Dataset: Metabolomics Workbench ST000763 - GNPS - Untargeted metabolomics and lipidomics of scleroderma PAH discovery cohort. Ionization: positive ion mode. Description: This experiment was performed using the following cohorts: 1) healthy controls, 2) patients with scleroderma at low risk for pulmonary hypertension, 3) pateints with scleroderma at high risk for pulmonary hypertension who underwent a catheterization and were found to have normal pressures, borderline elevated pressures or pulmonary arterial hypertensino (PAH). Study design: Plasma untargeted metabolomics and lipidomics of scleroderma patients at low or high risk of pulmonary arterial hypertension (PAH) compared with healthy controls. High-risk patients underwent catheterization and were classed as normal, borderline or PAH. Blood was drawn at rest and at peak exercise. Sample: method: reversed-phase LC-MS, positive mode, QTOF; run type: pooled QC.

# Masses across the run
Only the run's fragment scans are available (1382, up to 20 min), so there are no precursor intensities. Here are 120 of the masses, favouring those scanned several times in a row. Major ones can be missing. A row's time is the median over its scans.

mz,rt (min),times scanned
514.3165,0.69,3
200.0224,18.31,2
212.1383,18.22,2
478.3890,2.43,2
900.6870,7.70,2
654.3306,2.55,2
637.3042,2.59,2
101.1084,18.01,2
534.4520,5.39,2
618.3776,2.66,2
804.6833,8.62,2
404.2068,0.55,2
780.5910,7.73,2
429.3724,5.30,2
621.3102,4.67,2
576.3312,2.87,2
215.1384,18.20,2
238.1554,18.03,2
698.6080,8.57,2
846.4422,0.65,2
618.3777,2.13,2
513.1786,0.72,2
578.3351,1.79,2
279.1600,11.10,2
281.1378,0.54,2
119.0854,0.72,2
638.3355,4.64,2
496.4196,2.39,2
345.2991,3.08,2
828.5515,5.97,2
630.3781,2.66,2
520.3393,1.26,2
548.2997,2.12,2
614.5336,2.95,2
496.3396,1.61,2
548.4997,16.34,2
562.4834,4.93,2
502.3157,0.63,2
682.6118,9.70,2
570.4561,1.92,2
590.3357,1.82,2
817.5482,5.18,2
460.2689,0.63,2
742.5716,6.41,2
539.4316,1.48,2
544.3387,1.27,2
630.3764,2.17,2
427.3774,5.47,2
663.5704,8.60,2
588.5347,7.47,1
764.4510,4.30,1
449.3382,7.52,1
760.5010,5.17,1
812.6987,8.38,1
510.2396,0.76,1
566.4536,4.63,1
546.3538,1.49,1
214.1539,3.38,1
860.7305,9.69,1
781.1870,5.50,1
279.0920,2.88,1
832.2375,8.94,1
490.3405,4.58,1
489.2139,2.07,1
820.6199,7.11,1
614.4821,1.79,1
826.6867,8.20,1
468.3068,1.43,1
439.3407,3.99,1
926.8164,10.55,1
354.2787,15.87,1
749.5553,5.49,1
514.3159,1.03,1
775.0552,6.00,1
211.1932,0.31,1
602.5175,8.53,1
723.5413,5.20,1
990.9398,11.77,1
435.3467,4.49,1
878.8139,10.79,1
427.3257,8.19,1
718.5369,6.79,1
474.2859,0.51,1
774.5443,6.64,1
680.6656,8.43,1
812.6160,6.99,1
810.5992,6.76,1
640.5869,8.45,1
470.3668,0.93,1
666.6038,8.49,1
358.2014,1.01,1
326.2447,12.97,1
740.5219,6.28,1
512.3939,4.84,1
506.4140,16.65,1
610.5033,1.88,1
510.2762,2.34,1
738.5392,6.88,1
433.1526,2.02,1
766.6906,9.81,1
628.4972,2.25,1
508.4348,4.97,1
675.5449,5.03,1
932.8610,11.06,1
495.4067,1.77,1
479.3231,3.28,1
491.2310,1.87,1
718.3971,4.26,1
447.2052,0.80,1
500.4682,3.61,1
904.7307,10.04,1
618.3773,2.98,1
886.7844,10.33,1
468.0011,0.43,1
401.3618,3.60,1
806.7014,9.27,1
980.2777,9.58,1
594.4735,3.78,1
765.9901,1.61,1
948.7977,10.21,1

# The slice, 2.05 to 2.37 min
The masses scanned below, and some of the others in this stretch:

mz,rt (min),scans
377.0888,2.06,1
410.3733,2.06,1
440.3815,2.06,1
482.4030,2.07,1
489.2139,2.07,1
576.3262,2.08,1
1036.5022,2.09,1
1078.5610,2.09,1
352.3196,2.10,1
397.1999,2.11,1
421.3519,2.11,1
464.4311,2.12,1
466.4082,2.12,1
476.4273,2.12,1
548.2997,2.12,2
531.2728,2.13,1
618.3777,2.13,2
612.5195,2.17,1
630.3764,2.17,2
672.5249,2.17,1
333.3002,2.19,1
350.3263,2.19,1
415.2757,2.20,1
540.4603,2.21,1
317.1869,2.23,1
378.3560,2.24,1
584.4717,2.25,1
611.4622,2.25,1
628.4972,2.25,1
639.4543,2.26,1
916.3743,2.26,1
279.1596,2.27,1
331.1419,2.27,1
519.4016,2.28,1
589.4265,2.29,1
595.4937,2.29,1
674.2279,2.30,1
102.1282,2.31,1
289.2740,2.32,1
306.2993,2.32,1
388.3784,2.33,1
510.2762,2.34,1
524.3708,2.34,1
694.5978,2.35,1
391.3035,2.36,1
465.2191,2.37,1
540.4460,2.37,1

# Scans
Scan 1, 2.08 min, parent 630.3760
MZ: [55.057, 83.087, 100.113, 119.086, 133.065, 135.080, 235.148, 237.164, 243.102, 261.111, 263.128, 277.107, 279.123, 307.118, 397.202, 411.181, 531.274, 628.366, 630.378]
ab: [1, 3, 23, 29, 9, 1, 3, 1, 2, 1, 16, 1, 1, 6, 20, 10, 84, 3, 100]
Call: Small ions: 119.086 C9H11+, 100.113 C6H14N+. Tentative formulas, best first: C32H57NO9P+ 0.33. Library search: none.

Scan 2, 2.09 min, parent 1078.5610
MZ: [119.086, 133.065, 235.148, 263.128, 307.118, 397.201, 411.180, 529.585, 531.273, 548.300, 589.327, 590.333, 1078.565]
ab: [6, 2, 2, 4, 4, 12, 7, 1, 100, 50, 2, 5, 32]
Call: Tentative composition C66H80NO12+. Another ion of the same compound would help confirm this. Much of the strong signal is not assigned to this ion.

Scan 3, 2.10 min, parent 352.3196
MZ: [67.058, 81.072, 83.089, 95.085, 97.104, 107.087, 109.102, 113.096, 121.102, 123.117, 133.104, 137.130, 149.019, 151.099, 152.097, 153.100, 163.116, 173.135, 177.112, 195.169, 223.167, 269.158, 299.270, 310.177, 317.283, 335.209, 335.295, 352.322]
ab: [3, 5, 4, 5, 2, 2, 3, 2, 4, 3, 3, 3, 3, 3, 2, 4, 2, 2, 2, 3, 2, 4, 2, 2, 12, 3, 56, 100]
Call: Tentative composition C22H42NO2+. A better scan would help confirm this.
Peak assignments:
  352.322 C22H42NO2+ (precursor)
  335.295 C22H39O2+
  317.283 C22H37O+
  123.117 C9H15+
  121.102 C9H13+
  113.096 C7H13O+
  95.085 C7H11+

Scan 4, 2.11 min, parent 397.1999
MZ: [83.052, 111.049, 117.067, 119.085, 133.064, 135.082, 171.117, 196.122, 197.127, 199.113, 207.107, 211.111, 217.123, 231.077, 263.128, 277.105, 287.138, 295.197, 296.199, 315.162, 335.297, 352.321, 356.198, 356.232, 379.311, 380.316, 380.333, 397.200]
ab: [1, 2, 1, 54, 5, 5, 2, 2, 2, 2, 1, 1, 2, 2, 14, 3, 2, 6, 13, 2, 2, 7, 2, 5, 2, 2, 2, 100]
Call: Likely formula C24H28O5 ([M+H]+, ion C24H29O5+). A better scan would help confirm this.
Peak assignments:
  397.200 C24H29O5+ (precursor)
  263.128 C15H19O4+
  119.085 C9H11+
Structure candidates for C24H30O6 [M+H-H2O]+, most likely first:
  Dimethyldibenzylidene sorbitol, Cc1ccc(C2OC3COC(c4ccc(C)c(C)c4)OC3C(C(O)CO)O2)cc1C 0.17
  Cc1ccc(C)c(C2OC3COC(c4cc(C)ccc4C)OC3C(C(O)CO)O2)c1 0.04
  something else 0.79

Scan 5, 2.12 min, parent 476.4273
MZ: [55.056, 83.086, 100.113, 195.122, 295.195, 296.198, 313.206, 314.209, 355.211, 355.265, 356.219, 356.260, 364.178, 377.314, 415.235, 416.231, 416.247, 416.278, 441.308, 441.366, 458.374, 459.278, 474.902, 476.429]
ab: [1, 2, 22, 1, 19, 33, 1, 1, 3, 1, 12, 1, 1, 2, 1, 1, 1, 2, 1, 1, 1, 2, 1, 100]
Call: Small ions: 100.113 C6H14N+, 83.086 C6H11+. No formula scored well. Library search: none.

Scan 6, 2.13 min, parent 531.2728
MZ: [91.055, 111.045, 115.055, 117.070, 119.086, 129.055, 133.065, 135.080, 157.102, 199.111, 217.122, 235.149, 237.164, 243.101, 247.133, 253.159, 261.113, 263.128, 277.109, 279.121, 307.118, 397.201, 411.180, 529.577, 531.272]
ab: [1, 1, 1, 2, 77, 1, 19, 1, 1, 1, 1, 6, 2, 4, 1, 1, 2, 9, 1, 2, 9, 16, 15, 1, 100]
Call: Tentative composition C33H39O6+. Another ion of the same compound would help confirm this.
Peak assignments:
  531.272 C33H39O6+ (precursor)
  411.180 C24H27O6+
  397.201 C24H29O5+
  307.118 C16H19O6+
  263.128 C15H19O4+
  243.101 C15H15O3+
  235.149 C18H19+
  133.065 C9H9O+
  119.086 C9H11+

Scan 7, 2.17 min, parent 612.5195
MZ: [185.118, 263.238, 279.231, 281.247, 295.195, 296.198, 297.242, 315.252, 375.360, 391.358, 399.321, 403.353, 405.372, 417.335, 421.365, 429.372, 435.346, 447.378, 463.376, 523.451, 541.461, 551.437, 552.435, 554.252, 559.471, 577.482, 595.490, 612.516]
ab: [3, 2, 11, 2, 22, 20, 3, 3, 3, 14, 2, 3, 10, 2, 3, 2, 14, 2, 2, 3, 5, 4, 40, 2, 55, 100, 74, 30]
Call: Likely formula C36H66O6 ([M+NH4]+, ion C36H70NO6+).
Peak assignments:
  612.516 C36H70NO6+ (precursor)
  595.490 C36H67O6+
  577.482 C36H65O5+
  559.471 C36H63O4+
  541.461 C36H61O3+
  405.372 C27H49O2+
  391.358 C26H47O2+
  296.198 C17H28O4+•
  279.231 C18H31O2+

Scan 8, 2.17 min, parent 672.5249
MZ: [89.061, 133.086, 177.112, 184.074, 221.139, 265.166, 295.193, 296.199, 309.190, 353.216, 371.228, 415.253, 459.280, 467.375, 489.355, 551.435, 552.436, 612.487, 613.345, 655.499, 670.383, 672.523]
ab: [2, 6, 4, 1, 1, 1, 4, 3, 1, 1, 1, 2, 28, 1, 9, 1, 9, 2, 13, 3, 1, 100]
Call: Likely formula C34H70O11 ([M+NH4]+, ion C34H74NO11+). Class: Organooxygen compounds.
Peak assignments:
  672.523 C34H74NO11+ (precursor)
  655.499 C34H71O11+
  459.280 C20H43O11+
  415.253 C18H39O10+
  295.193 C20H25NO+•
  221.139 C10H21O5+
  177.112 C8H17O4+
  133.086 C6H13O3+
Structure candidates for C34H70O11 [M+NH4]+, most likely first:
  CCCCCCCCCCCCCCOCCOCCOCCOCCOCCOCCOCCOCCOCCOCCO 0.35
  CCCCCCCCCCCCC(C)OCCOCCOCCOCCOCCOCCOCCOCCOCCOCCO (in silico) 0.05
  something else 0.60

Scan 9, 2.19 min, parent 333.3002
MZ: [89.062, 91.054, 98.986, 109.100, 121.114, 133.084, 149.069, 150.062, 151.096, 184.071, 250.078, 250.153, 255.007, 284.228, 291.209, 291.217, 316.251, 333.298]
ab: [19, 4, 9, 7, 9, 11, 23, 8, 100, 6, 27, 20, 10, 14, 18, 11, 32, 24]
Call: Ion formula C19H41O4+; adduct and structure open. A better scan would help confirm this.

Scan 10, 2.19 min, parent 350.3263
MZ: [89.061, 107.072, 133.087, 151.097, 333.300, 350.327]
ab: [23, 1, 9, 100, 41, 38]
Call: [M+NH4]+ of C19H40O4; a weak lead is 2-[2-(2-tridecoxyethoxy)ethoxy]ethanol, CCCCCCCCCCCCCOCCOCCOCCO or something close to it. Class: Organooxygen compounds.
Peak assignments:
  350.327 C19H44NO4+ (precursor)
  333.300 C19H41O4+
  151.097 C6H15O4+

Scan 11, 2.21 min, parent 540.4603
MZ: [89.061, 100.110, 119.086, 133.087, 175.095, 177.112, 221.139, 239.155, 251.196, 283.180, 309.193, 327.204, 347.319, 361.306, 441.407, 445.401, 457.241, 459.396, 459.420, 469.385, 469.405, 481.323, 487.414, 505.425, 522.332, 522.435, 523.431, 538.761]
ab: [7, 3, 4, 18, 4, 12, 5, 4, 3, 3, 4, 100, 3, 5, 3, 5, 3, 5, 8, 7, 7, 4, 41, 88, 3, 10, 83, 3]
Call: Tentative composition C32H62NO5+. A better scan would help confirm this.

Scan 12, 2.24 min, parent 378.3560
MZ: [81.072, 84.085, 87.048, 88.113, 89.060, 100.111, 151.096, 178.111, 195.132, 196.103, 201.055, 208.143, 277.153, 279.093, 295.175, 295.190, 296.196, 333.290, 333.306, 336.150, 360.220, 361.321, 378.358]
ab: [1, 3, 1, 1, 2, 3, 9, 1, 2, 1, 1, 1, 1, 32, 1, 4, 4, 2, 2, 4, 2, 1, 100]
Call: Small ions: 100.111 C6H14N+, 89.060 C4H9O2+. No formula scored well. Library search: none.

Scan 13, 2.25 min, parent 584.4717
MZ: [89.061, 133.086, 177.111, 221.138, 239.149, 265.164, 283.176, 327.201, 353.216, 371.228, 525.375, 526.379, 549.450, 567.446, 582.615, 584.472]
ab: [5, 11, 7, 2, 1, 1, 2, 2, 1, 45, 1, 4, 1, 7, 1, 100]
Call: [M+NH4]+ of C30H62O9; a weak lead is CCCCCCCCCCCCCCOCCOCCOCCOCCOCCOCCOCCOCCO or something close to it. Class: Organooxygen compounds.
Peak assignments:
  584.472 C30H66NO9+ (precursor)
  567.446 C30H63O9+
  371.228 C16H35O9+
  327.201 C14H31O8+
  221.138 C10H21O5+
  177.111 C8H17O4+
  133.086 C6H13O3+
  89.061 C4H9O2+
Structure candidates for C30H62O9 [M+NH4]+, most likely first:
  CCCCCCCCCCCCCCOCCOCCOCCOCCOCCOCCOCCOCCO 0.39
  CCCCCCCCCCCCC(C)OCCOCCOCCOCCOCCOCCOCCOCCO (in silico) 0.05
  something else 0.56

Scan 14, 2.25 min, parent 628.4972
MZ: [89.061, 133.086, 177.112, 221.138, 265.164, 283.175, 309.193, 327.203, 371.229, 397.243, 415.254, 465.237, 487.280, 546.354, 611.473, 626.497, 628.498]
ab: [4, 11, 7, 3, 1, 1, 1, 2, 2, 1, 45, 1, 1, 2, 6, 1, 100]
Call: Likely formula C32H66O10 ([M+NH4]+, ion C32H70NO10+).
Peak assignments:
  628.498 C32H70NO10+ (precursor)
  611.473 C32H67O10+
  415.254 C18H39O10+
  371.229 C16H35O9+
  327.203 C14H31O8+
  221.138 C10H21O5+
  177.112 C8H17O4+
  133.086 C6H13O3+
Structure candidates for C32H66O10 [M+NH4]+, most likely first:
  CCCCCCCCCCCCCCOCCOCCOCCOCCOCCOCCOCCOCCOCCO 0.44
  CCCCCCCCCCCCC(C)OCCOCCOCCOCCOCCOCCOCCOCCOCCO (in silico) 0.03
  something else 0.53

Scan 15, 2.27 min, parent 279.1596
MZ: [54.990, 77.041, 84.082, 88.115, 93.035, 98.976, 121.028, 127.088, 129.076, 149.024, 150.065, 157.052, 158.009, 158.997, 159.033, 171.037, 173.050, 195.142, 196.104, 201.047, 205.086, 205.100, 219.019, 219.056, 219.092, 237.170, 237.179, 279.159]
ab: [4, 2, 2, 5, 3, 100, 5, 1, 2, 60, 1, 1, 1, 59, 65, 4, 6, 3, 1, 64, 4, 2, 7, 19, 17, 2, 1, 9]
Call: Tentative composition C16H23O4+. Possibly formed in the source. Much of the strong signal is not assigned to this ion.

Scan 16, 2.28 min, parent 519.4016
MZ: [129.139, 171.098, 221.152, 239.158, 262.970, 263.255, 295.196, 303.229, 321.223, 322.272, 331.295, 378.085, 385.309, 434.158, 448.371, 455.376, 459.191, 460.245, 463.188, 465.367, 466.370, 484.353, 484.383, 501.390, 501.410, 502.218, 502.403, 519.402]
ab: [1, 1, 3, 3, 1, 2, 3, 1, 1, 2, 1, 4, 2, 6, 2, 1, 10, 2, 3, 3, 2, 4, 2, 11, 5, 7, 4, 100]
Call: Losses from the precursor: H2O to 501.390. Small ions: 129.139 C7H17N2+. No formula scored well. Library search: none.

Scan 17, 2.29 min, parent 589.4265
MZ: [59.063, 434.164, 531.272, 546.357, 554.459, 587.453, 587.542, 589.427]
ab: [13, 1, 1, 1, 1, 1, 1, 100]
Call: Elutes with scan 13, and the two masses fit one molecule, C30H62O9, as [M+NH4]+ there and [M+Na]+ here. So this ion is probably C30H62NaO9+.

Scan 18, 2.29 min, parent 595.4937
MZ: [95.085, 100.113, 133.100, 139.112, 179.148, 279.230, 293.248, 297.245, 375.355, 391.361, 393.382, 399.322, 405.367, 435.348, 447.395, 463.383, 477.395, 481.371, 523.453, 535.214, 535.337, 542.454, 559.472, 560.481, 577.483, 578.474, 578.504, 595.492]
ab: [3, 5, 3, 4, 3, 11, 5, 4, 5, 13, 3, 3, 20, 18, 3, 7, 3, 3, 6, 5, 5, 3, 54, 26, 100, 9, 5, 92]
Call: Likely formula C36H66O6 ([M+H]+, ion C36H67O6+).
Peak assignments:
  595.492 C36H67O6+ (precursor)
  577.483 C36H65O5+
  560.481 C36H64O4+•
  559.472 C36H63O4+
  523.453 C36H59O2+
  435.348 C27H47O4+
  293.248 C19H33O2+

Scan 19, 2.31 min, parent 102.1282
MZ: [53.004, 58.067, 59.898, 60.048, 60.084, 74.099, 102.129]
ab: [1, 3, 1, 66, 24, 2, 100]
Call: Tentative composition C6H16N+.

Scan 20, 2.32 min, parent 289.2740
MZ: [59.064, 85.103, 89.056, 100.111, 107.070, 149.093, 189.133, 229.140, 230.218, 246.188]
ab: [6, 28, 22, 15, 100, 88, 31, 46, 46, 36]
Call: Tentative composition C17H37O3+. A better scan would help confirm this.

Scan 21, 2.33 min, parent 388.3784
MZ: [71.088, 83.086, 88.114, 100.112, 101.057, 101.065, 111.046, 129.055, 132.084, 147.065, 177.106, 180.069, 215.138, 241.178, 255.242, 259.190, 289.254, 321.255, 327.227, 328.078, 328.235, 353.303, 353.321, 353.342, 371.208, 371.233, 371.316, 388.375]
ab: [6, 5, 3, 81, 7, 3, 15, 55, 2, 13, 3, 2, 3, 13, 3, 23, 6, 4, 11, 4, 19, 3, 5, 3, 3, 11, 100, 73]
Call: Small ions: 129.055 C6H9O3+, 100.112 C6H14N+, 83.086 C6H11+. No formula scored well. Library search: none.

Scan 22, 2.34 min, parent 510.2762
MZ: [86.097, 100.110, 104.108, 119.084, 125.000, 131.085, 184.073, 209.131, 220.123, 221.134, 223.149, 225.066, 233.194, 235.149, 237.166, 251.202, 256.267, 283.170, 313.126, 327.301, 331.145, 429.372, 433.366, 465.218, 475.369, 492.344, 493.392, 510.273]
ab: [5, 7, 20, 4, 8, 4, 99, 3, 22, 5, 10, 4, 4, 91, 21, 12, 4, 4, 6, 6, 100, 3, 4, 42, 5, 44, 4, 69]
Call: Losses from the precursor: C2H7N to 465.218. Small ions: 104.108 C5H14NO+. No formula scored well. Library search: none.

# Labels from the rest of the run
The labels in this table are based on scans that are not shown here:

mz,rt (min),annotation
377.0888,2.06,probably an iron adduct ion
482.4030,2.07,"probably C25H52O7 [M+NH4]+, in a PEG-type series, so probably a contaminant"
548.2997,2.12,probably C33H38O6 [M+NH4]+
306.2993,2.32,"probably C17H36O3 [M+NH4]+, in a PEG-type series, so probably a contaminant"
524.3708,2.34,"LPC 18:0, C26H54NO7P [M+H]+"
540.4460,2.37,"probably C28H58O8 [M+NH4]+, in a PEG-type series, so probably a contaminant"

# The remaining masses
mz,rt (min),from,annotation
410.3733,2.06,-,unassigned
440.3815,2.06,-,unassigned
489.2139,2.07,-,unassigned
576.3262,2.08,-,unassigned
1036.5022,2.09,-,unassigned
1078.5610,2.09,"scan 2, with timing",probably [2M+NH4]+ of the molecule that gives 548.2997 (C33H38O6)
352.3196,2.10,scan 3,tentatively C22H42NO2+
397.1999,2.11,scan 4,probably C24H28O5 [M+H]+
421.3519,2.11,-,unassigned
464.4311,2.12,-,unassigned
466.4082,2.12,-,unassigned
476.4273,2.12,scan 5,unassigned
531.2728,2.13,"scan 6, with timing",probably [M+H]+ of the molecule that gives 548.2997 (C33H38O6)
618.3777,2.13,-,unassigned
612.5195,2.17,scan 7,probably C36H66O6 [M+NH4]+
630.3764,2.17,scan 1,unassigned
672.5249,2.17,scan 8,"probably C34H70O11 [M+NH4]+, in a PEG-type series, so probably a contaminant"
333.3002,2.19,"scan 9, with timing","probably [M+H]+ of the molecule that gives 350.3263 (tentatively 2-[2-(2-tridecoxyethoxy)ethoxy]ethanol or an isomer), usually a lab contaminant"
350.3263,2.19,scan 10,"tentatively 2-[2-(2-tridecoxyethoxy)ethoxy]ethanol or an isomer, C19H40O4 [M+NH4]+, usually a lab contaminant"
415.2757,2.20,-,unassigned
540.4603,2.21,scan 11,tentatively C32H62NO5+
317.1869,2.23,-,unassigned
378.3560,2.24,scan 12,unassigned
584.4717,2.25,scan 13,"tentatively CCCCCCCCCCCCCCOCCOCCOCCOCCOCCOCCOCCOCCO or an isomer, C30H62O9 [M+NH4]+, usually a lab contaminant"
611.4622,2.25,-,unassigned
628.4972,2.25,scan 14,"probably C32H66O10 [M+NH4]+, in a PEG-type series, so probably a contaminant"
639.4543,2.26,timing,probably [M+2Na-H]+ of the molecule that gives 595.4937 (C36H66O6)
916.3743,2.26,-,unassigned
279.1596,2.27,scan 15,tentatively C16H23O4+ (the spectrum may be mixed)
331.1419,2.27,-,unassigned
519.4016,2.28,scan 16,unassigned
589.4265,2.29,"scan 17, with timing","probably [M+Na]+ of the molecule that gives 584.4717 (tentatively CCCCCCCCCCCCCCOCCOCCOCCOCCOCCOCCOCCOCCO or an isomer), usually a lab contaminant"
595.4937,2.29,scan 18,probably C36H66O6 [M+H]+
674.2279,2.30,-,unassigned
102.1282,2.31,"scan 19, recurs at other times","tentatively C6H16N+ (perhaps background, or a peak's tail)"
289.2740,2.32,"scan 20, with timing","probably [M+H]+ of the molecule that gives 306.2993 (C17H36O3), in a PEG-type series, so probably a contaminant"
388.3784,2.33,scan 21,unassigned
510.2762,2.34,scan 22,unassigned
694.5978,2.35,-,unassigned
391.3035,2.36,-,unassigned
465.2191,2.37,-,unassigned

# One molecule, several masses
- At 2.12 min, 3 masses probably come from one molecule, C33H38O6: 548.2997 [M+NH4]+, 531.2728 [M+H]+ and 1078.5610 [2M+NH4]+.
- At 2.19 min, 2 masses probably come from one molecule, tentatively 2-[2-(2-tridecoxyethoxy)ethoxy]ethanol or an isomer (C19H40O4), usually a lab contaminant: 350.3263 [M+NH4]+ and 333.3002 [M+H]+.
- At 2.25 min, 2 masses probably come from one molecule, tentatively CCCCCCCCCCCCCCOCCOCCOCCOCCOCCOCCOCCOCCO or an isomer (C30H62O9), usually a lab contaminant: 584.4717 [M+NH4]+ and 589.4265 [M+Na]+.
- At 2.29 min, 2 masses probably come from one molecule, C36H66O6: 595.4937 [M+H]+ and 639.4543 [M+2Na-H]+.
- At 2.32 min, 2 masses probably come from one molecule, C17H36O3, in a PEG-type series, so probably a contaminant: 306.2993 [M+NH4]+ and 289.2740 [M+H]+.